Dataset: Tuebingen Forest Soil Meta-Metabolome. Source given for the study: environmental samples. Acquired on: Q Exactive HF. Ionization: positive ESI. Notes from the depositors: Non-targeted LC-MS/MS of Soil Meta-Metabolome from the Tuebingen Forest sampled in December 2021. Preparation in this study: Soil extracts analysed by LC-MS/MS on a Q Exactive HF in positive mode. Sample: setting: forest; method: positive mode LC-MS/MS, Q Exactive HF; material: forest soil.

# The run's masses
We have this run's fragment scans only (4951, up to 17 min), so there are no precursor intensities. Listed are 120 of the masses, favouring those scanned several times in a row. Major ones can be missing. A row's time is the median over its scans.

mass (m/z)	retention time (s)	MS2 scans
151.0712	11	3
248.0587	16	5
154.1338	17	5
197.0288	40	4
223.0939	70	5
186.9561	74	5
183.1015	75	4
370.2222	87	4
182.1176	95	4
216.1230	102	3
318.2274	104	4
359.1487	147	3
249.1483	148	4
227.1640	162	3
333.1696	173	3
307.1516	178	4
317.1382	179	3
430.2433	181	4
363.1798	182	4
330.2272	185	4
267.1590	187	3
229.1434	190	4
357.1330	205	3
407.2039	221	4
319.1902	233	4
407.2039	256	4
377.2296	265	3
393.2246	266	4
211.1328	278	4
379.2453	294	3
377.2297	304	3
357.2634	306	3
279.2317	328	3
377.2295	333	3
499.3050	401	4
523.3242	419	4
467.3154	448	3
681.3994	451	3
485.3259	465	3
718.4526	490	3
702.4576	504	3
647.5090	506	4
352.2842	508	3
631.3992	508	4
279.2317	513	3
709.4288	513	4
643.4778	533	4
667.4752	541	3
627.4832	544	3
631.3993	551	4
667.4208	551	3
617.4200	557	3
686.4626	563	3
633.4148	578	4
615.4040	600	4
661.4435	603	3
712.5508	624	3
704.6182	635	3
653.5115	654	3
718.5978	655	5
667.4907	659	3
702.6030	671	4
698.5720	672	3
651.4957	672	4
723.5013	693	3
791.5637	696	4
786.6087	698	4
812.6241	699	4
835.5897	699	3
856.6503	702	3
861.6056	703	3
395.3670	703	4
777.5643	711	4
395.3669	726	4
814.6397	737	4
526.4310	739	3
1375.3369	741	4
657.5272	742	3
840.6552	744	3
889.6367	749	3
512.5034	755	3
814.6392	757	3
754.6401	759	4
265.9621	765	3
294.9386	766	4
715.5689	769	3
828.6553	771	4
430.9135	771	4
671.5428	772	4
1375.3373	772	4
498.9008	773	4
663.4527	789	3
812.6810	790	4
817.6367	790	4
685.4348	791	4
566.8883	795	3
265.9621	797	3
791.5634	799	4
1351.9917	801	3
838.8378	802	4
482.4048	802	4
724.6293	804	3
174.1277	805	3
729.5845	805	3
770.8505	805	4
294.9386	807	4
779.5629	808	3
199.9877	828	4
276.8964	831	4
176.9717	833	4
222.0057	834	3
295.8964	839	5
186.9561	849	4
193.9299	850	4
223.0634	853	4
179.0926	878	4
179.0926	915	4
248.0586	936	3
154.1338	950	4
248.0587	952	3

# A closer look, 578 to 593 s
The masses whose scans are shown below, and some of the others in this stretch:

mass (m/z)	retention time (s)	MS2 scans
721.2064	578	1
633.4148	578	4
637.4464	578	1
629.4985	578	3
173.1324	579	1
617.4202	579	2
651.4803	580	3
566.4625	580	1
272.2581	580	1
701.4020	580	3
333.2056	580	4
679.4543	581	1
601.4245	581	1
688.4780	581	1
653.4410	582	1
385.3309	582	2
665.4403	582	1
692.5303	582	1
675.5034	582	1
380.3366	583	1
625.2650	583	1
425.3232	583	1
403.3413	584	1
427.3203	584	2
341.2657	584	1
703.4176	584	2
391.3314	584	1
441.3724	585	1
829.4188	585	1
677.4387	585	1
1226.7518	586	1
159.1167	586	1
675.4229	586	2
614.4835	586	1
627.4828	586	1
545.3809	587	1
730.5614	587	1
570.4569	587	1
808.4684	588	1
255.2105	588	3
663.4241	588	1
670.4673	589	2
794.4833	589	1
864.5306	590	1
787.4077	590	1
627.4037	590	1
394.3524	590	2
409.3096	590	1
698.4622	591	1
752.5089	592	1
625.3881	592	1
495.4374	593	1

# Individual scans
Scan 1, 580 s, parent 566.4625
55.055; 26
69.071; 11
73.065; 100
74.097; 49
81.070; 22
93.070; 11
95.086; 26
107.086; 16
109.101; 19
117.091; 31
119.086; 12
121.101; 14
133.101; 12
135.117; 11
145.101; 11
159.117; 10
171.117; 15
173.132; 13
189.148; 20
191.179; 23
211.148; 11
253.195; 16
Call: Small ions: 119.086 C9H11+, 117.091 C6H13O2+, 109.101 C8H13+, 107.086 C8H11+, 95.086 C7H11+, 93.070 C7H9+, 81.070 C6H9+.

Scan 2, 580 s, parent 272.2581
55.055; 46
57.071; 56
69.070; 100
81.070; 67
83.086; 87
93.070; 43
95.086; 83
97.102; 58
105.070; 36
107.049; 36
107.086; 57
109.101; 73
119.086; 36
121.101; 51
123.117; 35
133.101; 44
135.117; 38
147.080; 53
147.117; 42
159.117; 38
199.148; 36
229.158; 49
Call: Best ion formula, uncertain: C16H34NO2+.
Peak formulas, by exact mass: m/z 119.086 C9H11+; m/z 109.101 C8H13+; m/z 107.086 C8H11+; m/z 105.070 C8H9+; m/z 97.102 C7H13+; m/z 95.086 C7H11+; m/z 93.070 C7H9+; m/z 83.086 C6H11+; m/z 81.070 C6H9+; m/z 69.070 C5H9+; m/z 57.071 C4H9+; m/z 55.055 C4H7+

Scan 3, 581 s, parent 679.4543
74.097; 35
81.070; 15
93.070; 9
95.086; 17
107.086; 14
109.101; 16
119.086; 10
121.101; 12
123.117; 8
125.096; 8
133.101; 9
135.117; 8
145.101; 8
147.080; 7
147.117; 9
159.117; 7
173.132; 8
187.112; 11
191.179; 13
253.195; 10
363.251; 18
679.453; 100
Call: Small ions: 125.096 C8H13O+, 119.086 C9H11+, 109.101 C8H13+, 107.086 C8H11+, 95.086 C7H11+, 93.070 C7H9+, 81.070 C6H9+.

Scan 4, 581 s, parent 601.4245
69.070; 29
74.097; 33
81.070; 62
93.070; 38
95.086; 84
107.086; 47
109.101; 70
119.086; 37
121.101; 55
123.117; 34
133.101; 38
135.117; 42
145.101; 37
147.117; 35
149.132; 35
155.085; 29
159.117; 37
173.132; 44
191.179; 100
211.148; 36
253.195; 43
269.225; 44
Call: Composition C40H57O4+; not identified further.
Peak formulas, by exact mass: m/z 253.195 C19H25+; m/z 211.148 C16H19+; m/z 191.179 C14H23+; m/z 155.085 C12H11+; m/z 149.132 C11H17+; m/z 119.086 C9H11+; m/z 109.101 C8H13+; m/z 107.086 C8H11+; m/z 95.086 C7H11+; m/z 93.070 C7H9+; m/z 81.070 C6H9+; m/z 69.070 C5H9+

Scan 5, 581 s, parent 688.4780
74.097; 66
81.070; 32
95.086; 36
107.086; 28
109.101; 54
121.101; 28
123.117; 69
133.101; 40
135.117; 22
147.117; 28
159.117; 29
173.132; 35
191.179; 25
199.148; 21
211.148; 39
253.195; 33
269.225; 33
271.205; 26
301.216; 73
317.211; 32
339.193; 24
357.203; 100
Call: Best ion formula, uncertain: C40H66NO8+.
Peak formulas, by exact mass: m/z 317.211 C20H29O3+; m/z 301.216 C20H29O2+; m/z 271.205 C19H27O+; m/z 253.195 C19H25+; m/z 211.148 C16H19+; m/z 199.148 C15H19+; m/z 191.179 C14H23+; m/z 109.101 C8H13+; m/z 107.086 C8H11+; m/z 95.086 C7H11+; m/z 81.070 C6H9+

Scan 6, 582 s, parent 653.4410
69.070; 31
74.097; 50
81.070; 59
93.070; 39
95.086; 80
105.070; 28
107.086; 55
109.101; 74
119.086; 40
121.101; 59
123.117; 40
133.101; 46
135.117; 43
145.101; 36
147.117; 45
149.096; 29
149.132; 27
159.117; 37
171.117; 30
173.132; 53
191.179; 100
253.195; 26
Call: Best ion formula, uncertain: C40H61O7+. Another ion of the same compound would help confirm this.
Peak formulas, by exact mass: m/z 253.195 C19H25+; m/z 191.179 C14H23+; m/z 149.132 C11H17+; m/z 119.086 C9H11+; m/z 109.101 C8H13+; m/z 107.086 C8H11+; m/z 105.070 C8H9+; m/z 95.086 C7H11+; m/z 93.070 C7H9+; m/z 81.070 C6H9+; m/z 69.070 C5H9+

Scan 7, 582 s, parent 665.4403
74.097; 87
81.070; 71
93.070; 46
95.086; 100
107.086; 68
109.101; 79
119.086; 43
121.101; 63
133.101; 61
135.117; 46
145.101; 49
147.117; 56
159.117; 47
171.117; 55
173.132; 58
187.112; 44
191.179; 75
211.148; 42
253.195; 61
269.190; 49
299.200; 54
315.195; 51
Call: Small ions: 119.086 C9H11+, 109.101 C8H13+, 107.086 C8H11+, 95.086 C7H11+, 93.070 C7H9+, 81.070 C6H9+, 74.097 C4H12N+.

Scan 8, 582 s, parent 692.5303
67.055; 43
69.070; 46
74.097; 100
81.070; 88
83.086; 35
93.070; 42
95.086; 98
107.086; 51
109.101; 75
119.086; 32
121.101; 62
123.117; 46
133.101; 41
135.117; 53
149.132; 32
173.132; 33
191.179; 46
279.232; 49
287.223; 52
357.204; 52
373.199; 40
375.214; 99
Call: Small ions: 149.132 C11H17+, 119.086 C9H11+, 109.101 C8H13+, 107.086 C8H11+, 95.086 C7H11+, 93.070 C7H9+, 83.086 C6H11+, 81.070 C6H9+, 69.070 C5H9+.

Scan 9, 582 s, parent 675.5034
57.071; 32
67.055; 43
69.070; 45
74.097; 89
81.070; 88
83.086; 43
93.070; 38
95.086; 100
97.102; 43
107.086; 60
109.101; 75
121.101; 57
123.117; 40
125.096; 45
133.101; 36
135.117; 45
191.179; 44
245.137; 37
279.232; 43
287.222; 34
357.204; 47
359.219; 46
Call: Small ions: 125.096 C8H13O+, 109.101 C8H13+, 107.086 C8H11+, 97.102 C7H13+, 95.086 C7H11+, 93.070 C7H9+, 83.086 C6H11+, 81.070 C6H9+, 74.097 C4H12N+, 69.070 C5H9+.

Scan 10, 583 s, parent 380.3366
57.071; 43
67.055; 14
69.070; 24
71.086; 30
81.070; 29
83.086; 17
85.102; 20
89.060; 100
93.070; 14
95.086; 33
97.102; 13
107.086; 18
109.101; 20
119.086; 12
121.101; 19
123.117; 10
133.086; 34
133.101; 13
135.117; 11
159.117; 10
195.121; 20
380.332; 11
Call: Tentatively 3,6,9,12-Tetraoxatetracosan-1-ol, CCCCCCCCCCCCOCCOCCOCCOCCO or a related isomer (C20H42O5, [M+NH4]+). Class: Organooxygen compounds.
Peak formulas, by exact mass: m/z 119.086 C9H11+; m/z 109.101 C8H13+; m/z 107.086 C8H11+; m/z 97.102 C7H13+; m/z 95.086 C7H11+; m/z 93.070 C7H9+; m/z 85.102 C6H13+; m/z 83.086 C6H11+; m/z 81.070 C6H9+; m/z 71.086 C5H11+; m/z 69.070 C5H9+; m/z 67.055 C5H7+; m/z 57.071 C4H9+

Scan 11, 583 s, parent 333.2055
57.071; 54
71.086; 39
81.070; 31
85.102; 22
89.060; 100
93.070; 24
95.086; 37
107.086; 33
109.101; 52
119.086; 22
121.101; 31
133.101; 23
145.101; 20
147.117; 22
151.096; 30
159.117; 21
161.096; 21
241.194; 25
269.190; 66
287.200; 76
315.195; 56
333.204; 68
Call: Composition C20H29O4+; not identified further.
Peak formulas, by exact mass: m/z 333.204 C20H29O4+ precursor; m/z 315.195 C20H27O3+ loss of H2O; m/z 287.200 C19H27O2+ loss of CH2O2; m/z 269.190 C19H25O+ loss of CH2O2 + H2O; m/z 161.096 C11H13O+; m/z 151.096 C6H15O4+; m/z 119.086 C9H11+; m/z 109.101 C8H13+; m/z 107.086 C8H11+; m/z 95.086 C7H11+; m/z 93.070 C7H9+; m/z 85.102 C6H13+; m/z 81.070 C6H9+; m/z 71.086 C5H11+; m/z 57.071 C4H9+

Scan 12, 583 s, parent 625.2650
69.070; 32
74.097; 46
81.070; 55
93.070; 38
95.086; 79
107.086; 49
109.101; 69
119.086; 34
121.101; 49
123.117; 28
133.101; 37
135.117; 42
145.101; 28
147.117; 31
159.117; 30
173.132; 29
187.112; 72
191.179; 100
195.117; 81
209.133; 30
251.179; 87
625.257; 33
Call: Small ions: 119.086 C9H11+, 109.101 C8H13+, 107.086 C8H11+, 95.086 C7H11+, 93.070 C7H9+, 81.070 C6H9+, 74.097 C4H12N+.

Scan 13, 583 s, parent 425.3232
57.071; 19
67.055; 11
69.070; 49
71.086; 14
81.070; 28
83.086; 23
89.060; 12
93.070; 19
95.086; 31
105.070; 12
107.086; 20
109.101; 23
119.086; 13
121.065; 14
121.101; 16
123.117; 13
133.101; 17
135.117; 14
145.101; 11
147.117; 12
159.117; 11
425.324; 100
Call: Best ion formula, uncertain: C23H46NaO5+. Another ion of the same compound would help confirm this.
Peak formulas, by exact mass: m/z 425.324 C23H46NaO5+ precursor; m/z 121.065 C8H9O+; m/z 119.086 C9H11+; m/z 109.101 C8H13+; m/z 107.086 C8H11+; m/z 105.070 C8H9+; m/z 95.086 C7H11+; m/z 93.070 C7H9+; m/z 83.086 C6H11+; m/z 81.070 C6H9+; m/z 71.086 C5H11+; m/z 69.070 C5H9+; m/z 67.055 C5H7+; m/z 57.071 C4H9+

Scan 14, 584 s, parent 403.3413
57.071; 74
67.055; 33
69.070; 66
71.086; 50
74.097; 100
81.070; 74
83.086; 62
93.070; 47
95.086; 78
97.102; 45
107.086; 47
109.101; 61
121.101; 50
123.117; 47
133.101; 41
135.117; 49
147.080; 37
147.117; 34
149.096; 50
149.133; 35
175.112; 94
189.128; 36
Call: Best ion formula, uncertain: C23H47O5+. Another ion of the same compound would help confirm this.
Peak formulas, by exact mass: m/z 189.128 C13H17O+; m/z 175.112 C12H15O+; m/z 149.133 C11H17+; m/z 147.080 C10H11O+; m/z 109.101 C8H13+; m/z 107.086 C8H11+; m/z 97.102 C7H13+; m/z 95.086 C7H11+; m/z 93.070 C7H9+; m/z 83.086 C6H11+; m/z 81.070 C6H9+; m/z 71.086 C5H11+; m/z 69.070 C5H9+; m/z 67.055 C5H7+; m/z 57.071 C4H9+

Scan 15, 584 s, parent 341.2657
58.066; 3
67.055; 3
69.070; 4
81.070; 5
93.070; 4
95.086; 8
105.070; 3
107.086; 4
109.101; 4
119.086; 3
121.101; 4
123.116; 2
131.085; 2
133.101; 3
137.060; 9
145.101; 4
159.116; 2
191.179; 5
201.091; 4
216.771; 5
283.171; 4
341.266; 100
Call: Best ion formula, uncertain: C18H38NaO4+. Another ion of the same compound would help confirm this.

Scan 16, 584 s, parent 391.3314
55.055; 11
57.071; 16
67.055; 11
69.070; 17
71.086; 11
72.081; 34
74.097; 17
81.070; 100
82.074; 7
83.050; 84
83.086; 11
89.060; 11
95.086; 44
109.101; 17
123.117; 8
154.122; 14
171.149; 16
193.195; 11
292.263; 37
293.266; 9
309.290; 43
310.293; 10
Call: Candidate ion formulas, none certain: C24H43N2O2+ 0.70. The first would be C24H42N2O2 as [M+H]+. If C24H43N2O2+: assigned ions: 309.290 C19H37N2O+, 292.263 C19H34NO+, 193.195 C14H25+, 171.149 C9H19N2O+, 154.122 C9H16NO+, 109.101 C8H13+, 95.086 C7H11+, 83.086 C6H11+, 83.050 C5H7O+, 81.070 C6H9+, 74.097 C4H12N+, 72.081 C4H10N+, 71.086 C5H11+, 69.070 C5H9+, 67.055 C5H7+, 57.071 C4H9+, 55.055 C4H7+.

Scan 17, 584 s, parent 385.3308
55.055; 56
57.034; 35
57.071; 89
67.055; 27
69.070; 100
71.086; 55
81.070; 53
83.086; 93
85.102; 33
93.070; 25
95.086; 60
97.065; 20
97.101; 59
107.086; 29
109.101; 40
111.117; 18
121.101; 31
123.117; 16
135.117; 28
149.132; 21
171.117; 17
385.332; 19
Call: Ion C23H45O4+, likely [M+H]+ of C23H44O4; structure open.
Peak formulas, by exact mass: m/z 385.332 C23H45O4+ precursor; m/z 149.132 C11H17+; m/z 111.117 C8H15+; m/z 109.101 C8H13+; m/z 107.086 C8H11+; m/z 97.101 C7H13+; m/z 97.065 C6H9O+; m/z 95.086 C7H11+; m/z 93.070 C7H9+; m/z 85.102 C6H13+; m/z 83.086 C6H11+; m/z 81.070 C6H9+; m/z 71.086 C5H11+; m/z 69.070 C5H9+; m/z 67.055 C5H7+; m/z 57.071 C4H9+; m/z 57.034 C3H5O+; m/z 55.055 C4H7+

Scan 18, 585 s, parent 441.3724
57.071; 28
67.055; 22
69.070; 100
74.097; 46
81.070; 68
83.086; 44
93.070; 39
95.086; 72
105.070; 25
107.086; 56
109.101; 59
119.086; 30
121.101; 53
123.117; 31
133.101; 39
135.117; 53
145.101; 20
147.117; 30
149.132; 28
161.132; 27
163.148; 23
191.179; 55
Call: Ion C30H49O2+, likely [M+H]+ of C30H48O2; structure open. Class: Prenol lipids.
Candidates for C30H48O2 [M+H]+, with the chance of each: allobetulone, CC1(C)CCC23CCC4(C)C(CCC5C6(C)CCC(=O)C(C)(C)C6CCC54C)C2C1OC3 (8%); Canophyllal, CC1C(=O)CCC2C1(C)CCC1C2(C)CCC2(C)C3CC(C)(C)CCC3(C=O)CCC12C (6%); none of these (86%)
Peak formulas, by exact mass: m/z 191.179 C14H23+; m/z 163.148 C12H19+; m/z 161.132 C12H17+; m/z 149.132 C11H17+; m/z 119.086 C9H11+; m/z 109.101 C8H13+; m/z 107.086 C8H11+; m/z 105.070 C8H9+; m/z 95.086 C7H11+; m/z 93.070 C7H9+; m/z 83.086 C6H11+; m/z 81.070 C6H9+; m/z 69.070 C5H9+; m/z 67.055 C5H7+; m/z 57.071 C4H9+

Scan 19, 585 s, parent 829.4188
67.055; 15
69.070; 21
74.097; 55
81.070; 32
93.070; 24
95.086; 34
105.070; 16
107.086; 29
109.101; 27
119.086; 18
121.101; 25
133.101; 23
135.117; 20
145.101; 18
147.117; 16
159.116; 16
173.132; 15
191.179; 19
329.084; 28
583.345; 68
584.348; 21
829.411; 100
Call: Small ions: 119.086 C9H11+, 109.101 C8H13+, 107.086 C8H11+, 105.070 C8H9+, 95.086 C7H11+, 93.070 C7H9+, 81.070 C6H9+, 74.097 C4H12N+.

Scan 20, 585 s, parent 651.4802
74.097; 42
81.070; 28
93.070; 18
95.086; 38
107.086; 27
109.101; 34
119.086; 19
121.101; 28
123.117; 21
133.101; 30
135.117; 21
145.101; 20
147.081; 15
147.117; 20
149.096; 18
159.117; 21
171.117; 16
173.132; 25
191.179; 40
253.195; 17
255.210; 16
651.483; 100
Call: Best ion formula, uncertain: C36H68NaO8+. Another ion of the same compound would help confirm this.
Peak formulas, by exact mass: m/z 651.483 C36H68NaO8+ precursor; m/z 253.195 C19H25+; m/z 191.179 C14H23+; m/z 147.081 C10H11O+; m/z 119.086 C9H11+; m/z 109.101 C8H13+; m/z 107.086 C8H11+; m/z 95.086 C7H11+; m/z 93.070 C7H9+; m/z 81.070 C6H9+

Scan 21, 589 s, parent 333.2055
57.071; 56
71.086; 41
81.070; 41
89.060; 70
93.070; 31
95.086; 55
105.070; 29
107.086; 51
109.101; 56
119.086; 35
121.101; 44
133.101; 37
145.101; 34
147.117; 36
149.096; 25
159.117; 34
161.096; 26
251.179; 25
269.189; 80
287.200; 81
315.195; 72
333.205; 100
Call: Composition C20H29O4+; not identified further.
Peak formulas, by exact mass: m/z 333.205 C20H29O4+ precursor; m/z 287.200 C19H27O2+ loss of CH2O2; m/z 269.189 C19H25O+ loss of CH2O2 + H2O; m/z 251.179 C19H23+; m/z 161.096 C11H13O+; m/z 119.086 C9H11+; m/z 109.101 C8H13+; m/z 107.086 C8H11+; m/z 105.070 C8H9+; m/z 95.086 C7H11+; m/z 93.070 C7H9+; m/z 81.070 C6H9+; m/z 71.086 C5H11+; m/z 57.071 C4H9+

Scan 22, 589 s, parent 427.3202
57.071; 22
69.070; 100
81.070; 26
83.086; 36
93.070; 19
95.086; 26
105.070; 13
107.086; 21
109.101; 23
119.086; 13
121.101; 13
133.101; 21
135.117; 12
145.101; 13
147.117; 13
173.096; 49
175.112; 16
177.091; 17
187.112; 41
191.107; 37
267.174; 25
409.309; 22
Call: Composition C28H43O3+; not identified further.
Peak formulas, by exact mass: m/z 267.174 C19H23O+; m/z 191.107 C12H15O2+; m/z 187.112 C13H15O+; m/z 177.091 C11H13O2+; m/z 175.112 C12H15O+; m/z 173.096 C12H13O+; m/z 119.086 C9H11+; m/z 109.101 C8H13+; m/z 107.086 C8H11+; m/z 105.070 C8H9+; m/z 95.086 C7H11+; m/z 93.070 C7H9+; m/z 83.086 C6H11+; m/z 81.070 C6H9+; m/z 69.070 C5H9+; m/z 57.071 C4H9+

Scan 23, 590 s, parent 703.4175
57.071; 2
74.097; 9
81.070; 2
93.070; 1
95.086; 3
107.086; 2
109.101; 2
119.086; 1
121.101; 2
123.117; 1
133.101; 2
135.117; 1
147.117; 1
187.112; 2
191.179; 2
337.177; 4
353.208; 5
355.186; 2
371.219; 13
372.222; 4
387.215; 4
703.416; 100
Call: Small ions: 119.086 C9H11+, 109.101 C8H13+, 107.086 C8H11+, 95.086 C7H11+, 93.070 C7H9+, 81.070 C6H9+, 74.097 C4H12N+.

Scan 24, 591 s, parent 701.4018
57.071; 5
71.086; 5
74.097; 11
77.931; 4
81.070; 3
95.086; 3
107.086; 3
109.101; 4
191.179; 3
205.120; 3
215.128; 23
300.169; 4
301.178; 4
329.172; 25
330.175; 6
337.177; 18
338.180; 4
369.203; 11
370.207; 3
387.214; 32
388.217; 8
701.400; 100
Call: Best ion formula, uncertain: C41H58NaO8+. Another ion of the same compound would help confirm this.
Peak formulas, by exact mass: m/z 701.400 C41H58NaO8+ precursor; m/z 387.214 C21H32NaO5+; m/z 369.203 C21H30NaO4+; m/z 337.177 C20H26NaO3+; m/z 329.172 C18H26NaO4+; m/z 301.178 C17H26NaO3+; m/z 300.169 C17H25NaO3+•; m/z 215.128 C11H19O4+; m/z 205.120 C11H18NaO2+; m/z 191.179 C14H23+; m/z 109.101 C8H13+; m/z 107.086 C8H11+; m/z 95.086 C7H11+; m/z 81.070 C6H9+; m/z 71.086 C5H11+; m/z 57.071 C4H9+

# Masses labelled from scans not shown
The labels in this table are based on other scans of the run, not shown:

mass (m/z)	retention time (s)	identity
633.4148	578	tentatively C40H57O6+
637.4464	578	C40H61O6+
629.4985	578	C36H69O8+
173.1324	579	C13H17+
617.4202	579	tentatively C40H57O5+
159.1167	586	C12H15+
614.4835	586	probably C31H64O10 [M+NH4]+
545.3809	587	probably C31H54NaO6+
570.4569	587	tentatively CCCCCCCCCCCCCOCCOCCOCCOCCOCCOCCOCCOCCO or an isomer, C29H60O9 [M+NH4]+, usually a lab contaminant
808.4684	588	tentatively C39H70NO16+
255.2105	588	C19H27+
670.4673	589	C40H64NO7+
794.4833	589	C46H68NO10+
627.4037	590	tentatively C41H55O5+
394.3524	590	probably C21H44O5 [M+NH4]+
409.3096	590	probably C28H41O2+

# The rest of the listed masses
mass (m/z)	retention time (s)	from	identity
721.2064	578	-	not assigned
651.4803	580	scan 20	tentatively C36H68NaO8+
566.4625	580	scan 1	not assigned
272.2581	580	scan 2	tentatively C16H34NO2+
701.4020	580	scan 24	tentatively C41H58NaO8+
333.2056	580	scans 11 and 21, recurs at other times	C20H29O4+ (perhaps background, or a peak's tail)
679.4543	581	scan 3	not assigned
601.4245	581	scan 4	C40H57O4+
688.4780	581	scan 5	tentatively C40H66NO8+
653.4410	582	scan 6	tentatively C40H61O7+
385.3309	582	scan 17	probably C23H44O4 [M+H]+
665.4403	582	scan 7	not assigned
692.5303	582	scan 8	not assigned
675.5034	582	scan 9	not assigned
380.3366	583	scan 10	tentatively 3,6,9,12-Tetraoxatetracosan-1-ol or an isomer, C20H42O5 [M+NH4]+, usually a lab contaminant
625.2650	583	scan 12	not assigned
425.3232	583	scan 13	tentatively C23H46NaO5+
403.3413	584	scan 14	tentatively C23H47O5+
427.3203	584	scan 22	C28H43O3+
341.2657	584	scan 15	tentatively C18H38NaO4+
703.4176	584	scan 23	not assigned
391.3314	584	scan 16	not assigned
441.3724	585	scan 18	probably C30H48O2 [M+H]+
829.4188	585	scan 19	not assigned
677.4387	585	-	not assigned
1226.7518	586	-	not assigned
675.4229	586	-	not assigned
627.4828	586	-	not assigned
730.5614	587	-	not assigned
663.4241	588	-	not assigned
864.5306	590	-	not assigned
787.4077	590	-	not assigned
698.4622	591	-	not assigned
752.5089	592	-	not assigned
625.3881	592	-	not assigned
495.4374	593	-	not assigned